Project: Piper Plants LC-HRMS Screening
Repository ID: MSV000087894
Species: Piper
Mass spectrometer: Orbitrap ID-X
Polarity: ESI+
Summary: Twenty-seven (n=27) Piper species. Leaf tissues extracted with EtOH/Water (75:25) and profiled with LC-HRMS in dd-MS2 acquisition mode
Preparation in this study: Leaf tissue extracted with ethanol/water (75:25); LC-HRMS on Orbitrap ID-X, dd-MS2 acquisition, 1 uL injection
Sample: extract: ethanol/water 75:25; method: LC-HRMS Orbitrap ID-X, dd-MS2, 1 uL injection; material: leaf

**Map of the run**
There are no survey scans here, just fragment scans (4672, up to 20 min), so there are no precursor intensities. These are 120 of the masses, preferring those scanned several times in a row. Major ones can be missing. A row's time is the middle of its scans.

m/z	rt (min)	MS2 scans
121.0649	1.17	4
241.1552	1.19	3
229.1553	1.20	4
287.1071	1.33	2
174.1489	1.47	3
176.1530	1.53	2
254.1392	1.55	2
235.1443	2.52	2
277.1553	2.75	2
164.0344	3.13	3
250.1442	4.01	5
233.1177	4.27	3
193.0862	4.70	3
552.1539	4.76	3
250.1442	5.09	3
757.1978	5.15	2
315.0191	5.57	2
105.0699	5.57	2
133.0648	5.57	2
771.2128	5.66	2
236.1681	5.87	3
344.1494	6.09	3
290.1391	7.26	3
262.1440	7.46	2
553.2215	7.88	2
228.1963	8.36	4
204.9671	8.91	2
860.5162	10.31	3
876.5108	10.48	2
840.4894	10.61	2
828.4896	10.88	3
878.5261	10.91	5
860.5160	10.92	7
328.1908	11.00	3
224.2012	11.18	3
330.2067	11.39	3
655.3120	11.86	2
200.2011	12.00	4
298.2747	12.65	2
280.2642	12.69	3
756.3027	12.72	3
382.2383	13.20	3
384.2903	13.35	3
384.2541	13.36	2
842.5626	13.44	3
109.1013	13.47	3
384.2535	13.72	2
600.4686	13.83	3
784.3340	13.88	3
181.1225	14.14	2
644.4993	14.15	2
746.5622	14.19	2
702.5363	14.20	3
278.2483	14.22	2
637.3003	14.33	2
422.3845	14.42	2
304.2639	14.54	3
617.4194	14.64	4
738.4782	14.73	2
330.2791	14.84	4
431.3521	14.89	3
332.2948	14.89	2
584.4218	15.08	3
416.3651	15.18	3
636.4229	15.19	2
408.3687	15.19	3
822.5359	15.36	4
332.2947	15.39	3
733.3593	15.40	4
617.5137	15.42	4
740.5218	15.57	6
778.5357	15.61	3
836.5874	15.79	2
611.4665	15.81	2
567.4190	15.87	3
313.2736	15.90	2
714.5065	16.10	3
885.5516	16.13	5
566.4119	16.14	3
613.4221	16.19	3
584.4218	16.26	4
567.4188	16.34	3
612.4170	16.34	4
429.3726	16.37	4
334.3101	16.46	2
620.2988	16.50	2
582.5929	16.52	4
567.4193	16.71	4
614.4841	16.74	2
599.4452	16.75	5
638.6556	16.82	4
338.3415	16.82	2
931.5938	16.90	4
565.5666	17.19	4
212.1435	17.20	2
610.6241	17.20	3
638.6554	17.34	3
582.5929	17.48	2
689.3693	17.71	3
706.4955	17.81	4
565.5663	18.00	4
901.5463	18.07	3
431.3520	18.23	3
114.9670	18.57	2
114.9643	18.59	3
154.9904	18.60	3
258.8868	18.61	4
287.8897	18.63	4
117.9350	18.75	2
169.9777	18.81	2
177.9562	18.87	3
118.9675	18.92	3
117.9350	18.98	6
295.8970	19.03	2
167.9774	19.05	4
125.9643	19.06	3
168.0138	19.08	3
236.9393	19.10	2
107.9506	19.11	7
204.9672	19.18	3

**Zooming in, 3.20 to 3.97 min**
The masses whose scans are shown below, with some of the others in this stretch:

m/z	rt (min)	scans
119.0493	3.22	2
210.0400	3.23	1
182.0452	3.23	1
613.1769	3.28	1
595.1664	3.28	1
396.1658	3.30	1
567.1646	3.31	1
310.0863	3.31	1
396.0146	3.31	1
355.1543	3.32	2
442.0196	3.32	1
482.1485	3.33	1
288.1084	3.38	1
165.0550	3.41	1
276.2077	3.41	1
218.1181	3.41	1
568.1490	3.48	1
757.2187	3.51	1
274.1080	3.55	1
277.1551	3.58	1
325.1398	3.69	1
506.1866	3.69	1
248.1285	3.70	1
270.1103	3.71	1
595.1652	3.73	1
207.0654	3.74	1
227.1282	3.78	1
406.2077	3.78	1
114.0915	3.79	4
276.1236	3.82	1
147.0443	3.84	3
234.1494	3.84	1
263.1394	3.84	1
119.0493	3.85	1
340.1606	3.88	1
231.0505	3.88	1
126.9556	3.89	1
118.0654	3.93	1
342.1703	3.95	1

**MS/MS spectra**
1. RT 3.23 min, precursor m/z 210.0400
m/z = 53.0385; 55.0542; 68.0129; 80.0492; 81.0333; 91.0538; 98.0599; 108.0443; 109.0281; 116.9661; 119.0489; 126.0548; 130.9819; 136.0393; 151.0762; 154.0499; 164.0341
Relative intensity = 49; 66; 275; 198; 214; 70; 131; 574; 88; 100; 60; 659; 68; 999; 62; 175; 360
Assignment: C9H8NO5+; most likely C9H7NO5 as [M+H]+. No structure assigned.
Peak formulas, by exact mass: m/z 53.0385 C4H5+ loss of C5H3NO5; m/z 68.0129 C3H2NO+ loss of C6H6O4; m/z 80.0492 C5H6N+ loss of C4H2O5; m/z 81.0333 C5H5O+ loss of C4H3NO4; m/z 91.0538 C7H7+ loss of C2HNO5; m/z 108.0443 C6H6NO+ loss of C3H2O4; m/z 109.0281 C6H5O2+ loss of C3H3NO3; m/z 119.0489 C8H7O+ loss of CHNO4; m/z 126.0548 C6H8NO2+ loss of C3O3; m/z 136.0393 C7H6NO2+ loss of C2H2O3; m/z 154.0499 C7H8NO3+ loss of C2O2; m/z 164.0341 C8H6NO3+ loss of CH2O2

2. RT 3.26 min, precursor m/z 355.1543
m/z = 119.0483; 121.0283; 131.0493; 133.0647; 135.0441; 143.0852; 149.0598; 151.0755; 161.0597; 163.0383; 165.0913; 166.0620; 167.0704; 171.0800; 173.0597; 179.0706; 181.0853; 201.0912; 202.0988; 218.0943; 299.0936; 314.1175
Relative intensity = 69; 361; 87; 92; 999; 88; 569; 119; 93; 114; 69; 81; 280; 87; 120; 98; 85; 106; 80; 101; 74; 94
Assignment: The ion is C21H23O5+.
Peak formulas, by exact mass: m/z 119.0483 C8H7O+; m/z 121.0283 C7H5O2+; m/z 131.0493 C9H7O+; m/z 133.0647 C9H9O+; m/z 135.0441 C8H7O2+; m/z 143.0852 C11H11+; m/z 149.0598 C9H9O2+; m/z 151.0755 C9H11O2+; m/z 161.0597 C10H9O2+ loss of C11H14O3; m/z 163.0383 C9H7O3+ loss of C12H16O2; m/z 165.0913 C10H13O2+ loss of C11H10O3; m/z 167.0704 C9H11O3+ loss of C12H12O2; m/z 171.0800 C12H11O+ loss of C9H12O4; m/z 173.0597 C11H9O2+ loss of C10H14O3; m/z 179.0706 C10H11O3+ loss of C11H12O2; m/z 181.0853 C10H13O3+ loss of C11H10O2; m/z 201.0912 C13H13O2+ loss of C8H10O3; m/z 218.0943 C13H14O3+•

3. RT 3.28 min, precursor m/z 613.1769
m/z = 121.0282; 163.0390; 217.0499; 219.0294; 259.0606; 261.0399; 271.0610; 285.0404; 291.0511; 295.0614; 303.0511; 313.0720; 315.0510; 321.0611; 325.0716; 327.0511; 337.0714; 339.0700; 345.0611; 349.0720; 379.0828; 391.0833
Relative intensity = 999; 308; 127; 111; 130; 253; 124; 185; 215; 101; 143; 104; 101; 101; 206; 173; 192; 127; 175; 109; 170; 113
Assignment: C27H33O16+; most likely C27H32O16 as [M+H]+. No structure assigned.
Candidates for C27H32O16 [M+H]+, with the chance of each: O=C(CC(=O)c1c(O)c(C2OC(CO)C(O)C(O)C2O)c(O)c(C2OC(CO)C(O)C(O)C2O)c1O)c1ccc(O)cc1 (48%); O=C1CC(O)(c2ccc(O)cc2)Oc2c1c(O)c(C1OC(CO)C(O)C(O)C1O)c(O)c2C1OC(CO)C(O)C(O)C1O (11%); other (41%)
Peak formulas, by exact mass: m/z 121.0282 C7H5O2+; m/z 163.0390 C9H7O3+; m/z 217.0499 C12H9O4+; m/z 219.0294 C11H7O5+; m/z 259.0606 C14H11O5+; m/z 261.0399 C13H9O6+; m/z 321.0611 C15H13O8+; m/z 337.0714 C19H13O6+; m/z 339.0700 C15H15O9+; m/z 345.0611 C17H13O8+

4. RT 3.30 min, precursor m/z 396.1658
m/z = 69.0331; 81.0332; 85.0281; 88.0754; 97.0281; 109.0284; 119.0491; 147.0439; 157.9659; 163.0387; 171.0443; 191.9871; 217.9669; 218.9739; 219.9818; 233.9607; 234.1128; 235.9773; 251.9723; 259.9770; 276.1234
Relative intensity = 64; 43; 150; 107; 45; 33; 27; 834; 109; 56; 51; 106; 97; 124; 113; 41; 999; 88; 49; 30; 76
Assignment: C19H26NO8+; most likely C19H25NO8 as [M+H]+. No structure assigned.
Peak formulas, by exact mass: m/z 69.0331 C4H5O+; m/z 81.0332 C5H5O+; m/z 85.0281 C4H5O2+; m/z 88.0754 C4H10NO+; m/z 97.0281 C5H5O2+; m/z 147.0439 C9H7O2+; m/z 163.0387 C9H7O3+; m/z 171.0443 C11H7O2+; m/z 234.1128 C13H16NO3+ loss of C6H10O5; m/z 276.1234 C15H18NO4+ loss of C4H8O4

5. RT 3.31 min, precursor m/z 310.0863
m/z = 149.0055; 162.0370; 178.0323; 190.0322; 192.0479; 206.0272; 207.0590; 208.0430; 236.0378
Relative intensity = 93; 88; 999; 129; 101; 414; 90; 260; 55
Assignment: C13H16N3O4S+; most likely C13H15N3O4S as [M+H]+. No structure assigned.
Peak formulas, by exact mass: m/z 149.0055 C8H5OS+ loss of C5H11N3O3; m/z 162.0370 C9H8NS+ loss of C4H8N2O4; m/z 178.0323 C9H8NOS+ loss of C4H8N2O3; m/z 190.0322 C10H8NOS+ loss of C3H8N2O3; m/z 192.0479 C10H10NOS+ loss of C3H6N2O3; m/z 206.0272 C10H8NO2S+ loss of C3H8N2O2; m/z 207.0590 C10H11N2OS+ loss of C3H5NO3; m/z 208.0430 C10H10NO2S+ loss of C3H6N2O2; m/z 236.0378 C11H10NO3S+ loss of C2H6N2O

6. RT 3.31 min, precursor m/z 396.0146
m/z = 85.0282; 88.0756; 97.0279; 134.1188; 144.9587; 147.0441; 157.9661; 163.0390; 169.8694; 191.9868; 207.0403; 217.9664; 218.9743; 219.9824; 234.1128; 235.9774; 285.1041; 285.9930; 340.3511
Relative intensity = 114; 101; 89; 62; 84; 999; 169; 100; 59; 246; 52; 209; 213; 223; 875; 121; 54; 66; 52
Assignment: Precursor loses C6H8O6 to 219.9824. Fragments with one fitting formula: 97.0279 C5H5O2+, 88.0756 C4H10NO+, 85.0282 C4H5O2+.

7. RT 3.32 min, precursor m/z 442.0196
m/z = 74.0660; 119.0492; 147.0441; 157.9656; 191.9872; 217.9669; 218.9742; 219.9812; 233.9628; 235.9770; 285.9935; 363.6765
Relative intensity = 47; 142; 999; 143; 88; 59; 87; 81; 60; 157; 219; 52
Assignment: Candidate ion formulas, none certain: C15H12N3O11S+ 0.11.

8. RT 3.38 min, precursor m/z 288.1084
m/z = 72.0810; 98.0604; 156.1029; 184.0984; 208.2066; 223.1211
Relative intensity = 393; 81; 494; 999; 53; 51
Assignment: Best ion formula, uncertain: C12H18NO7+. Another ion of the same compound would help confirm this.

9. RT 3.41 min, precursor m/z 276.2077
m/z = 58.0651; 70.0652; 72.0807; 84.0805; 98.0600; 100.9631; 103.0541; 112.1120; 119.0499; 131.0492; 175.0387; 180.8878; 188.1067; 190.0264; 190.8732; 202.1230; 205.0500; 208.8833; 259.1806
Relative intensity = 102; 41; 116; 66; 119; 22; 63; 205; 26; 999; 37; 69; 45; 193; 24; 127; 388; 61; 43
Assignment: C16H26N3O+; most likely C16H25N3O as [M+H]+. No structure assigned.
Candidates for C16H25N3O [M+H]+, with the chance of each: N-[4-(3-aminopropylamino)butyl]-3-phenylprop-2-enamide, NCCCNCCCCNC(=O)C=Cc1ccccc1 (in silico) (13%); Cinnamic acid acylated spermidine, NCCCCNCCCNC(=O)C=Cc1ccccc1 (11%); other (76%)
Peak formulas, by exact mass: m/z 58.0651 C3H8N+; m/z 70.0652 C4H8N+; m/z 72.0807 C4H10N+; m/z 84.0805 C5H10N+ loss of C11H16N2O; m/z 98.0600 C5H8NO+ loss of C11H18N2; m/z 103.0541 C8H7+ loss of C8H19N3O; m/z 112.1120 C7H14N+ loss of C9H12N2O; m/z 131.0492 C9H7O+ loss of C7H19N3; m/z 188.1067 C12H14NO+ loss of C4H12N2; m/z 202.1230 C13H16NO+ loss of C3H10N2; m/z 259.1806 C16H23N2O+ loss of NH3

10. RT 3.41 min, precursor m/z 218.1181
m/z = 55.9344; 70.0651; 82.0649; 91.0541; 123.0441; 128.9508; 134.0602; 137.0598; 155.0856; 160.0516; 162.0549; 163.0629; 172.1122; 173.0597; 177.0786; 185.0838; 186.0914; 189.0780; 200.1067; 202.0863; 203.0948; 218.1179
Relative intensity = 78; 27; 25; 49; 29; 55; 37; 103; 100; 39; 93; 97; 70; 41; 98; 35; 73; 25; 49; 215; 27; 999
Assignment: The ion is C13H16NO2+.
Peak formulas, by exact mass: m/z 70.0651 C4H8N+ loss of C9H8O2; m/z 82.0649 C5H8N+ loss of C8H8O2; m/z 91.0541 C7H7+ loss of C6H9NO2; m/z 123.0441 C7H7O2+ loss of C6H9N; m/z 134.0602 C8H8NO+ loss of C5H8O; m/z 137.0598 C8H9O2+ loss of C5H7N; m/z 155.0856 C12H11+ loss of CH5NO2; m/z 160.0516 C10H8O2+•; m/z 162.0549 C9H8NO2+ loss of C4H8; m/z 163.0629 C9H9NO2+•; m/z 172.1122 C12H14N+ loss of CH2O2; m/z 173.0597 C11H9O2+ loss of C2H7N; m/z 177.0786 C10H11NO2+•; m/z 185.0838 C12H11NO+•; m/z 186.0914 C12H12NO+ loss of CH4O; m/z 189.0780 C11H11NO2+•; m/z 200.1067 C13H14NO+ loss of H2O; m/z 202.0863 C12H12NO2+ loss of CH4; m/z 203.0948 C12H13NO2+•; m/z 218.1179 C13H16NO2+ precursor

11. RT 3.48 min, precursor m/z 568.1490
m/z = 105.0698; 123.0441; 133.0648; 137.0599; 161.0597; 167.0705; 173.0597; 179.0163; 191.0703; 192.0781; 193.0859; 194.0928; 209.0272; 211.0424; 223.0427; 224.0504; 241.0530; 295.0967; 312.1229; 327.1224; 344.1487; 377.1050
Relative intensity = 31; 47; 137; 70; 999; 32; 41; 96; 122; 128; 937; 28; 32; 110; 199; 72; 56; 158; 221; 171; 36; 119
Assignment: Candidate ion formulas, none certain: C25H30NO12S+ 0.85. Under C25H30NO12S+: assigned product ions: 377.1050 C19H21O6S+, 327.1224 C19H19O5+, 312.1229 C18H18NO4+, 295.0967 C18H15O4+, 241.0530 C11H13O4S+, 223.0427 C11H11O3S+, 211.0424 C10H11O3S+, 193.0859 C11H13O3+, 191.0703 C11H11O3+, 179.0163 C9H7O2S+, 173.0597 C11H9O2+, 161.0597 C10H9O2+, 137.0599 C8H9O2+, 133.0648 C9H9O+, 123.0441 C7H7O2+.

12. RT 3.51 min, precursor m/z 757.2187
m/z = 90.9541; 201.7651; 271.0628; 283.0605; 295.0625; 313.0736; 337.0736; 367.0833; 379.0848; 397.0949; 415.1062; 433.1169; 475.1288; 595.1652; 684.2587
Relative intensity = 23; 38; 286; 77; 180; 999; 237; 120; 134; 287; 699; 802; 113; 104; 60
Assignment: The ion is C33H41O20+. A better scan would help confirm this.

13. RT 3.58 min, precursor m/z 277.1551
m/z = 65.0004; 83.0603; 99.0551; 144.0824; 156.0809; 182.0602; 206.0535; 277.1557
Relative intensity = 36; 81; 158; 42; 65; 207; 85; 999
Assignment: Fragments with one fitting formula: 156.0809 C11H10N+, 99.0551 C4H7N2O+, 83.0603 C4H7N2+.

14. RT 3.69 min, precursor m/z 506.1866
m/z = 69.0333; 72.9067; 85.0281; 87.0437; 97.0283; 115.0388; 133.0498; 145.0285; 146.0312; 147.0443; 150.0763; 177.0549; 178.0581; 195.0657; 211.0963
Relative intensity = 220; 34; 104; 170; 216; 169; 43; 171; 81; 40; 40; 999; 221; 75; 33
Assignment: [M+NH4]+ of C21H28O13; probably COc1cc(C=CC(=O)O)ccc1OC1OC(CO)C(O)C(O)C1OC1OCC(O)(CO)C1O or a near isomer.
Candidates for C21H28O13 [M+NH4]+, with the chance of each: COc1cc(C=CC(=O)O)ccc1OC1OC(CO)C(O)C(O)C1OC1OCC(O)(CO)C1O (23%); other (77%)
Peak formulas, by exact mass: m/z 69.0333 C4H5O+; m/z 85.0281 C4H5O2+; m/z 87.0437 C4H7O2+; m/z 97.0283 C5H5O2+; m/z 115.0388 C5H7O3+; m/z 133.0498 C5H9O4+; m/z 145.0285 C9H5O2+; m/z 177.0549 C10H9O3+; m/z 195.0657 C10H11O4+

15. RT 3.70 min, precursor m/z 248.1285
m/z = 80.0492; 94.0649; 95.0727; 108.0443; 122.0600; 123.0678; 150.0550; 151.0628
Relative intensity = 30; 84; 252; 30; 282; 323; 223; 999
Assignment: C14H18NO3+; most likely C14H17NO3 as [M+H]+. No structure assigned.
Candidates for C14H17NO3 [M+H]+, with the chance of each: Cc1ncc2c(c1O)C(C1CCCCC1=O)OC2 (28%); C#CCOc1c(C)ncc2c1COC(C)(C)OC2 (5%); other (67%)
Peak formulas, by exact mass: m/z 94.0649 C6H8N+ loss of C8H10O3; m/z 122.0600 C7H8NO+ loss of C7H10O2; m/z 123.0678 C7H9NO+•; m/z 150.0550 C8H8NO2+ loss of C6H10O; m/z 151.0628 C8H9NO2+•

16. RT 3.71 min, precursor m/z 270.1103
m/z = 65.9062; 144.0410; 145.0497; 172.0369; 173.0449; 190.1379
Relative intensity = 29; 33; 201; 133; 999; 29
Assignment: Appears at about the same time as scan 15, and together they fit one molecule, C14H17NO3, as [M+H]+ there and [M+Na]+ here. So this ion is probably C14H17NNaO3+.
Peak formulas, by exact mass: m/z 145.0497 C7H8NNaO+•; m/z 172.0369 C8H7NNaO2+ loss of C6H10O; m/z 173.0449 C8H8NNaO2+•

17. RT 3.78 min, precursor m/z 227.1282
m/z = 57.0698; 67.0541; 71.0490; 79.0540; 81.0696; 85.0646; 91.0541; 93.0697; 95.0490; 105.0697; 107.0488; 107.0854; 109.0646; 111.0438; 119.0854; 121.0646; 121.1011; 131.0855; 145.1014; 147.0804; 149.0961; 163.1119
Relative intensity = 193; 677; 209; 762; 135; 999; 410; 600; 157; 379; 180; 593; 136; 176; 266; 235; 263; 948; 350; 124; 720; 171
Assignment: Likely 12-hydroxyjasmonic acid, O=C(O)CC1CCC(=O)C1CC=CCCO (C12H18O4, [M+H]+). Likely class: Fatty Acyls.
Candidates for C12H18O4 [M+H]+, with the chance of each: 12-hydroxyjasmonic acid, O=C(O)CC1CCC(=O)C1CC=CCCO (85%); 5-[2-(5-acetyloxolan-2-yl)ethyl]oxolan-2-one, CC(=O)C1CCC(CCC2CCC(=O)O2)O1 (3%); other (12%)
Peak formulas, by exact mass: m/z 57.0698 C4H9+ loss of C8H10O4; m/z 67.0541 C5H7+ loss of C7H12O4; m/z 71.0490 C4H7O+ (*C=CCCO); m/z 79.0540 C6H7+ loss of C6H12O4; m/z 81.0696 C6H9+ loss of C6H10O4; m/z 85.0646 C5H9O+ (*CC=CCCO); m/z 91.0541 C7H7+ loss of C5H12O4; m/z 93.0697 C7H9+ loss of C5H10O4; m/z 95.0490 C6H7O+ loss of C6H12O3; m/z 105.0697 C8H9+ loss of C4H10O4; m/z 107.0488 C7H7O+ loss of C5H12O3; m/z 107.0854 C8H11+ loss of C4H8O4; m/z 109.0646 C7H9O+ loss of C5H10O3; m/z 111.0438 C6H7O2+ loss of C6H12O2; m/z 119.0854 C9H11+ loss of C3H8O4; m/z 121.0646 C8H9O+ loss of C4H10O3; m/z 121.1011 C9H13+ loss of C3H6O4; m/z 131.0855 C10H11+; m/z 145.1014 C11H13+; m/z 147.0804 C10H11O+; m/z 149.0961 C10H13O+ loss of C2H6O3; m/z 163.1119 C11H15O+ loss of CH2O2 + H2O

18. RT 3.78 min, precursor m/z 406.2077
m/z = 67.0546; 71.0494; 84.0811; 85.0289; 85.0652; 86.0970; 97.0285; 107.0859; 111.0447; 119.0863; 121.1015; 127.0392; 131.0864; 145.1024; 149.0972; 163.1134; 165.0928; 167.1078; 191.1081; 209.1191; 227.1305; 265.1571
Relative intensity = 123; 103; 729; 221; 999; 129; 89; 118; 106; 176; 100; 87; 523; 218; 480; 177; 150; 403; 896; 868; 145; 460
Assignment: The ion is C18H32NO9+. Likely class: Fatty Acyls.
Peak formulas, by exact mass: m/z 67.0546 C5H7+; m/z 71.0494 C4H7O+; m/z 85.0289 C4H5O2+; m/z 85.0652 C5H9O+; m/z 97.0285 C5H5O2+; m/z 107.0859 C8H11+; m/z 111.0447 C6H7O2+; m/z 119.0863 C9H11+; m/z 121.1015 C9H13+; m/z 127.0392 C6H7O3+; m/z 209.1191 C15H15N+•; m/z 227.1305 C15H17NO+•

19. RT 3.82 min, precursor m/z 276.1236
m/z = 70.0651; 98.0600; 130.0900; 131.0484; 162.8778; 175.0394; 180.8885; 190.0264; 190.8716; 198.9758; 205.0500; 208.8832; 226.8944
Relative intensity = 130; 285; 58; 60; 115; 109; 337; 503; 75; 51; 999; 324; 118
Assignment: Tentatively COc1cc2c(cc1C=CC(=O)N1CCCC1)OCO2 or a related isomer (C15H17NO4, [M+H]+).
Candidates for C15H17NO4 [M+H]+, with the chance of each: COc1cc2c(cc1C=CC(=O)N1CCCC1)OCO2 (20%); COc1cc(C=CC(=O)N2CCCC2)cc2c1OCO2 (5%); other (75%)
Peak formulas, by exact mass: m/z 70.0651 C4H8N+; m/z 98.0600 C5H8NO+ loss of C10H10O3; m/z 131.0484 C9H7O+ loss of C6H11NO3; m/z 175.0394 C10H7O3+ loss of C5H11NO; m/z 190.0264 C10H6O4+•; m/z 205.0500 C11H9O4+ loss of C4H9N

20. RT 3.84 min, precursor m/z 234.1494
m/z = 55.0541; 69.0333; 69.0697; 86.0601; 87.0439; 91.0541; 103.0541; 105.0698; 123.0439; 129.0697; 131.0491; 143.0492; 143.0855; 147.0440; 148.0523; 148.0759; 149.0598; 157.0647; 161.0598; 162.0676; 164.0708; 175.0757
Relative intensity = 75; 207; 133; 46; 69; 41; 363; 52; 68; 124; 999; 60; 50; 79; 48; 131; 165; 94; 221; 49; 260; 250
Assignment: The ion is C14H20NO2+.
Peak formulas, by exact mass: m/z 55.0541 C4H7+ loss of C10H13NO2; m/z 69.0333 C4H5O+ loss of C10H15NO; m/z 69.0697 C5H9+ loss of C9H11NO2; m/z 86.0601 C4H8NO+ loss of C10H12O; m/z 87.0439 C4H7O2+ loss of C10H13N; m/z 91.0541 C7H7+ loss of C7H13NO2; m/z 103.0541 C8H7+ loss of C6H13NO2; m/z 105.0698 C8H9+ loss of C6H11NO2; m/z 123.0439 C7H7O2+ loss of C7H13N; m/z 129.0697 C10H9+ loss of C4H11NO2; m/z 131.0491 C9H7O+ loss of C5H13NO; m/z 143.0855 C11H11+ loss of C3H9NO2; m/z 147.0440 C9H7O2+ loss of C5H13N; m/z 148.0759 C9H10NO+ loss of C5H10O; m/z 149.0598 C9H9O2+ loss of C5H11N; m/z 157.0647 C11H9O+; m/z 161.0598 C10H9O2+ loss of C4H11N; m/z 164.0708 C9H10NO2+ loss of C5H10; m/z 175.0757 C11H11O2+ loss of C3H9N

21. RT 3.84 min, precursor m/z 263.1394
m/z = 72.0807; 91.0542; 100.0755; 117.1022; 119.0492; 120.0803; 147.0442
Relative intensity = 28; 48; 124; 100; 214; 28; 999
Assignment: The ion is C14H19N2O3+.
Peak formulas, by exact mass: m/z 91.0542 C7H7+ loss of C7H12N2O3; m/z 100.0755 C5H10NO+ loss of C9H9NO2; m/z 117.1022 C5H13N2O+ loss of C9H6O2; m/z 119.0492 C8H7O+ loss of C6H12N2O2; m/z 147.0442 C9H7O2+ loss of C5H12N2O

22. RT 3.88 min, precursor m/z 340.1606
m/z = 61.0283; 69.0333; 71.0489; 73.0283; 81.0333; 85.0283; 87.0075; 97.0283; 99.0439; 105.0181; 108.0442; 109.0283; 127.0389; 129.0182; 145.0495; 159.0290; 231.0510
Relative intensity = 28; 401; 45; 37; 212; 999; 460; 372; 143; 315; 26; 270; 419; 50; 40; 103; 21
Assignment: C13H26NO9+; most likely C13H22O9 as [M+NH4]+. No structure assigned.
Candidates for C13H22O9 [M+NH4]+, with the chance of each: CCCCOC1OC(COC(=O)CC(=O)O)C(O)C(O)C1O (in silico) (11%); CC(C)COC1OC(COC(=O)CC(=O)O)C(O)C(O)C1O (in silico) (3%); other (86%)
Peak formulas, by exact mass: m/z 69.0333 C4H5O+; m/z 71.0489 C4H7O+; m/z 81.0333 C5H5O+; m/z 85.0283 C4H5O2+; m/z 87.0075 C3H3O3+; m/z 97.0283 C5H5O2+; m/z 99.0439 C5H7O2+; m/z 105.0181 C3H5O4+; m/z 109.0283 C6H5O2+; m/z 127.0389 C6H7O3+; m/z 129.0182 C5H5O4+; m/z 145.0495 C6H9O4+ loss of C7H17NO5; m/z 159.0290 C6H7O5+

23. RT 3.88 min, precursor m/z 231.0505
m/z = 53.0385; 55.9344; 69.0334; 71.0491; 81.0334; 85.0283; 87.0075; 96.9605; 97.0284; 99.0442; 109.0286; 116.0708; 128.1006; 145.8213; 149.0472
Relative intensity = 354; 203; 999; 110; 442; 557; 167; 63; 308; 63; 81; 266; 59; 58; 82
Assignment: Best ion formula, uncertain: C9H11O7+.
Candidates for C9H14O9 [M+H-2H2O]+, with the chance of each: O=C(O)CC(=O)OCC1OC(O)C(O)C(O)C1O (14%); other (86%)
Peak formulas, by exact mass: m/z 53.0385 C4H5+ loss of C5H6O7; m/z 69.0334 C4H5O+ loss of C5H6O6; m/z 71.0491 C4H7O+ loss of C5H4O6; m/z 81.0334 C5H5O+ loss of C4H6O6; m/z 85.0283 C4H5O2+ loss of C5H6O5; m/z 87.0075 C3H3O3+ loss of C6H8O4; m/z 97.0284 C5H5O2+ loss of C4H6O5; m/z 99.0442 C5H7O2+ loss of C4H4O5; m/z 109.0286 C6H5O2+ loss of C3H6O5

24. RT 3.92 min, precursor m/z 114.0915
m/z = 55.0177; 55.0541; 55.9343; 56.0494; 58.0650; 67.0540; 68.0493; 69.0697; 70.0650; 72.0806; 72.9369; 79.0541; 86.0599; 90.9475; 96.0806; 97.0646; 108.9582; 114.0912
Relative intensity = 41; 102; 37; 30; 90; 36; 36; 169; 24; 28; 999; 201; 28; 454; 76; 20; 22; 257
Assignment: The ion is C6H12NO+. Some main peaks are unassigned, so the spectrum may be mixed.

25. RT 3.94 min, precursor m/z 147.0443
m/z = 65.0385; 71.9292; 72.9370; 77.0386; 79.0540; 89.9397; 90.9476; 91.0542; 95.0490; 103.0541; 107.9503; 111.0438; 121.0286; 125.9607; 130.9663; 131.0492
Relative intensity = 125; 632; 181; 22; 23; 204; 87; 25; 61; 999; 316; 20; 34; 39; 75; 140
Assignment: Best ion formula, uncertain: C9H7O2+. Some main peaks are unassigned, so the spectrum may be mixed.

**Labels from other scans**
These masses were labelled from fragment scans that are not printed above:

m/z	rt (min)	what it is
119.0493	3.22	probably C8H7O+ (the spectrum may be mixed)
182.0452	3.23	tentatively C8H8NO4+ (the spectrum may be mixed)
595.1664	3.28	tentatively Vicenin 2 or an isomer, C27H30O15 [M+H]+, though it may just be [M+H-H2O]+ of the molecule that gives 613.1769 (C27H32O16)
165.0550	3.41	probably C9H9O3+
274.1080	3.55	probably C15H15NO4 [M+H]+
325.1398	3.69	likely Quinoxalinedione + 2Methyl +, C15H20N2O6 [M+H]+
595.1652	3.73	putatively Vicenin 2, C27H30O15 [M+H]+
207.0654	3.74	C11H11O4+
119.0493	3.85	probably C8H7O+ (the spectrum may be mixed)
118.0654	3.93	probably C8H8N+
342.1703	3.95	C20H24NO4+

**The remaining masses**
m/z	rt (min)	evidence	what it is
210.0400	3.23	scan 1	probably C9H7NO5 [M+H]+
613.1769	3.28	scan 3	probably C27H32O16 [M+H]+
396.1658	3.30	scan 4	probably C19H25NO8 [M+H]+
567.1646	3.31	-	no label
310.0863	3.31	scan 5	probably C13H15N3O4S [M+H]+
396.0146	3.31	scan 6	no label
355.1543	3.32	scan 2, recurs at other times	C21H23O5+ (perhaps background, or a peak's tail)
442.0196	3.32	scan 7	no label
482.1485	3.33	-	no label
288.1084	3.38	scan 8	tentatively C12H18NO7+
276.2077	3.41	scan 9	probably C16H25N3O [M+H]+
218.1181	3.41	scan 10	C13H16NO2+
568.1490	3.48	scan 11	no label
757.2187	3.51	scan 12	probably C33H41O20+
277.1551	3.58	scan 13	no label
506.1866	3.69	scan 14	likely COc1cc(C=CC(=O)O)ccc1OC1OC(CO)C(O)C(O)C1OC1OCC(O)(CO)C1O or an isomer, C21H28O13 [M+NH4]+
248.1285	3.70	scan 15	probably C14H17NO3 [M+H]+
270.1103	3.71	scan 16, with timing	probably [M+Na]+ of the molecule that gives 248.1285 (C14H17NO3)
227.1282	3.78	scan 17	likely 12-hydroxyjasmonic acid, C12H18O4 [M+H]+
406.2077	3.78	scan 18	C18H32NO9+
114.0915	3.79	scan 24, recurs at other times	probably C6H12NO+ (the spectrum may be mixed) (perhaps background, or a peak's tail)
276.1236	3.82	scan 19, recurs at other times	tentatively COc1cc2c(cc1C=CC(=O)N1CCCC1)OCO2 or an isomer, C15H17NO4 [M+H]+ (perhaps background, or a peak's tail)
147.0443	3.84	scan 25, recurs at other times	tentatively C9H7O2+ (the spectrum may be mixed) (perhaps background, or a peak's tail)
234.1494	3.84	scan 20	C14H20NO2+
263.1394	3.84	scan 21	C14H19N2O3+
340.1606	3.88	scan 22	probably C13H22O9 [M+NH4]+
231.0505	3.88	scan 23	tentatively C9H11O7+
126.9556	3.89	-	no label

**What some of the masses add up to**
- At 3.70 min, 2 masses probably come from one molecule, C14H17NO3: 248.1285 [M+H]+ and 270.1103 [M+Na]+.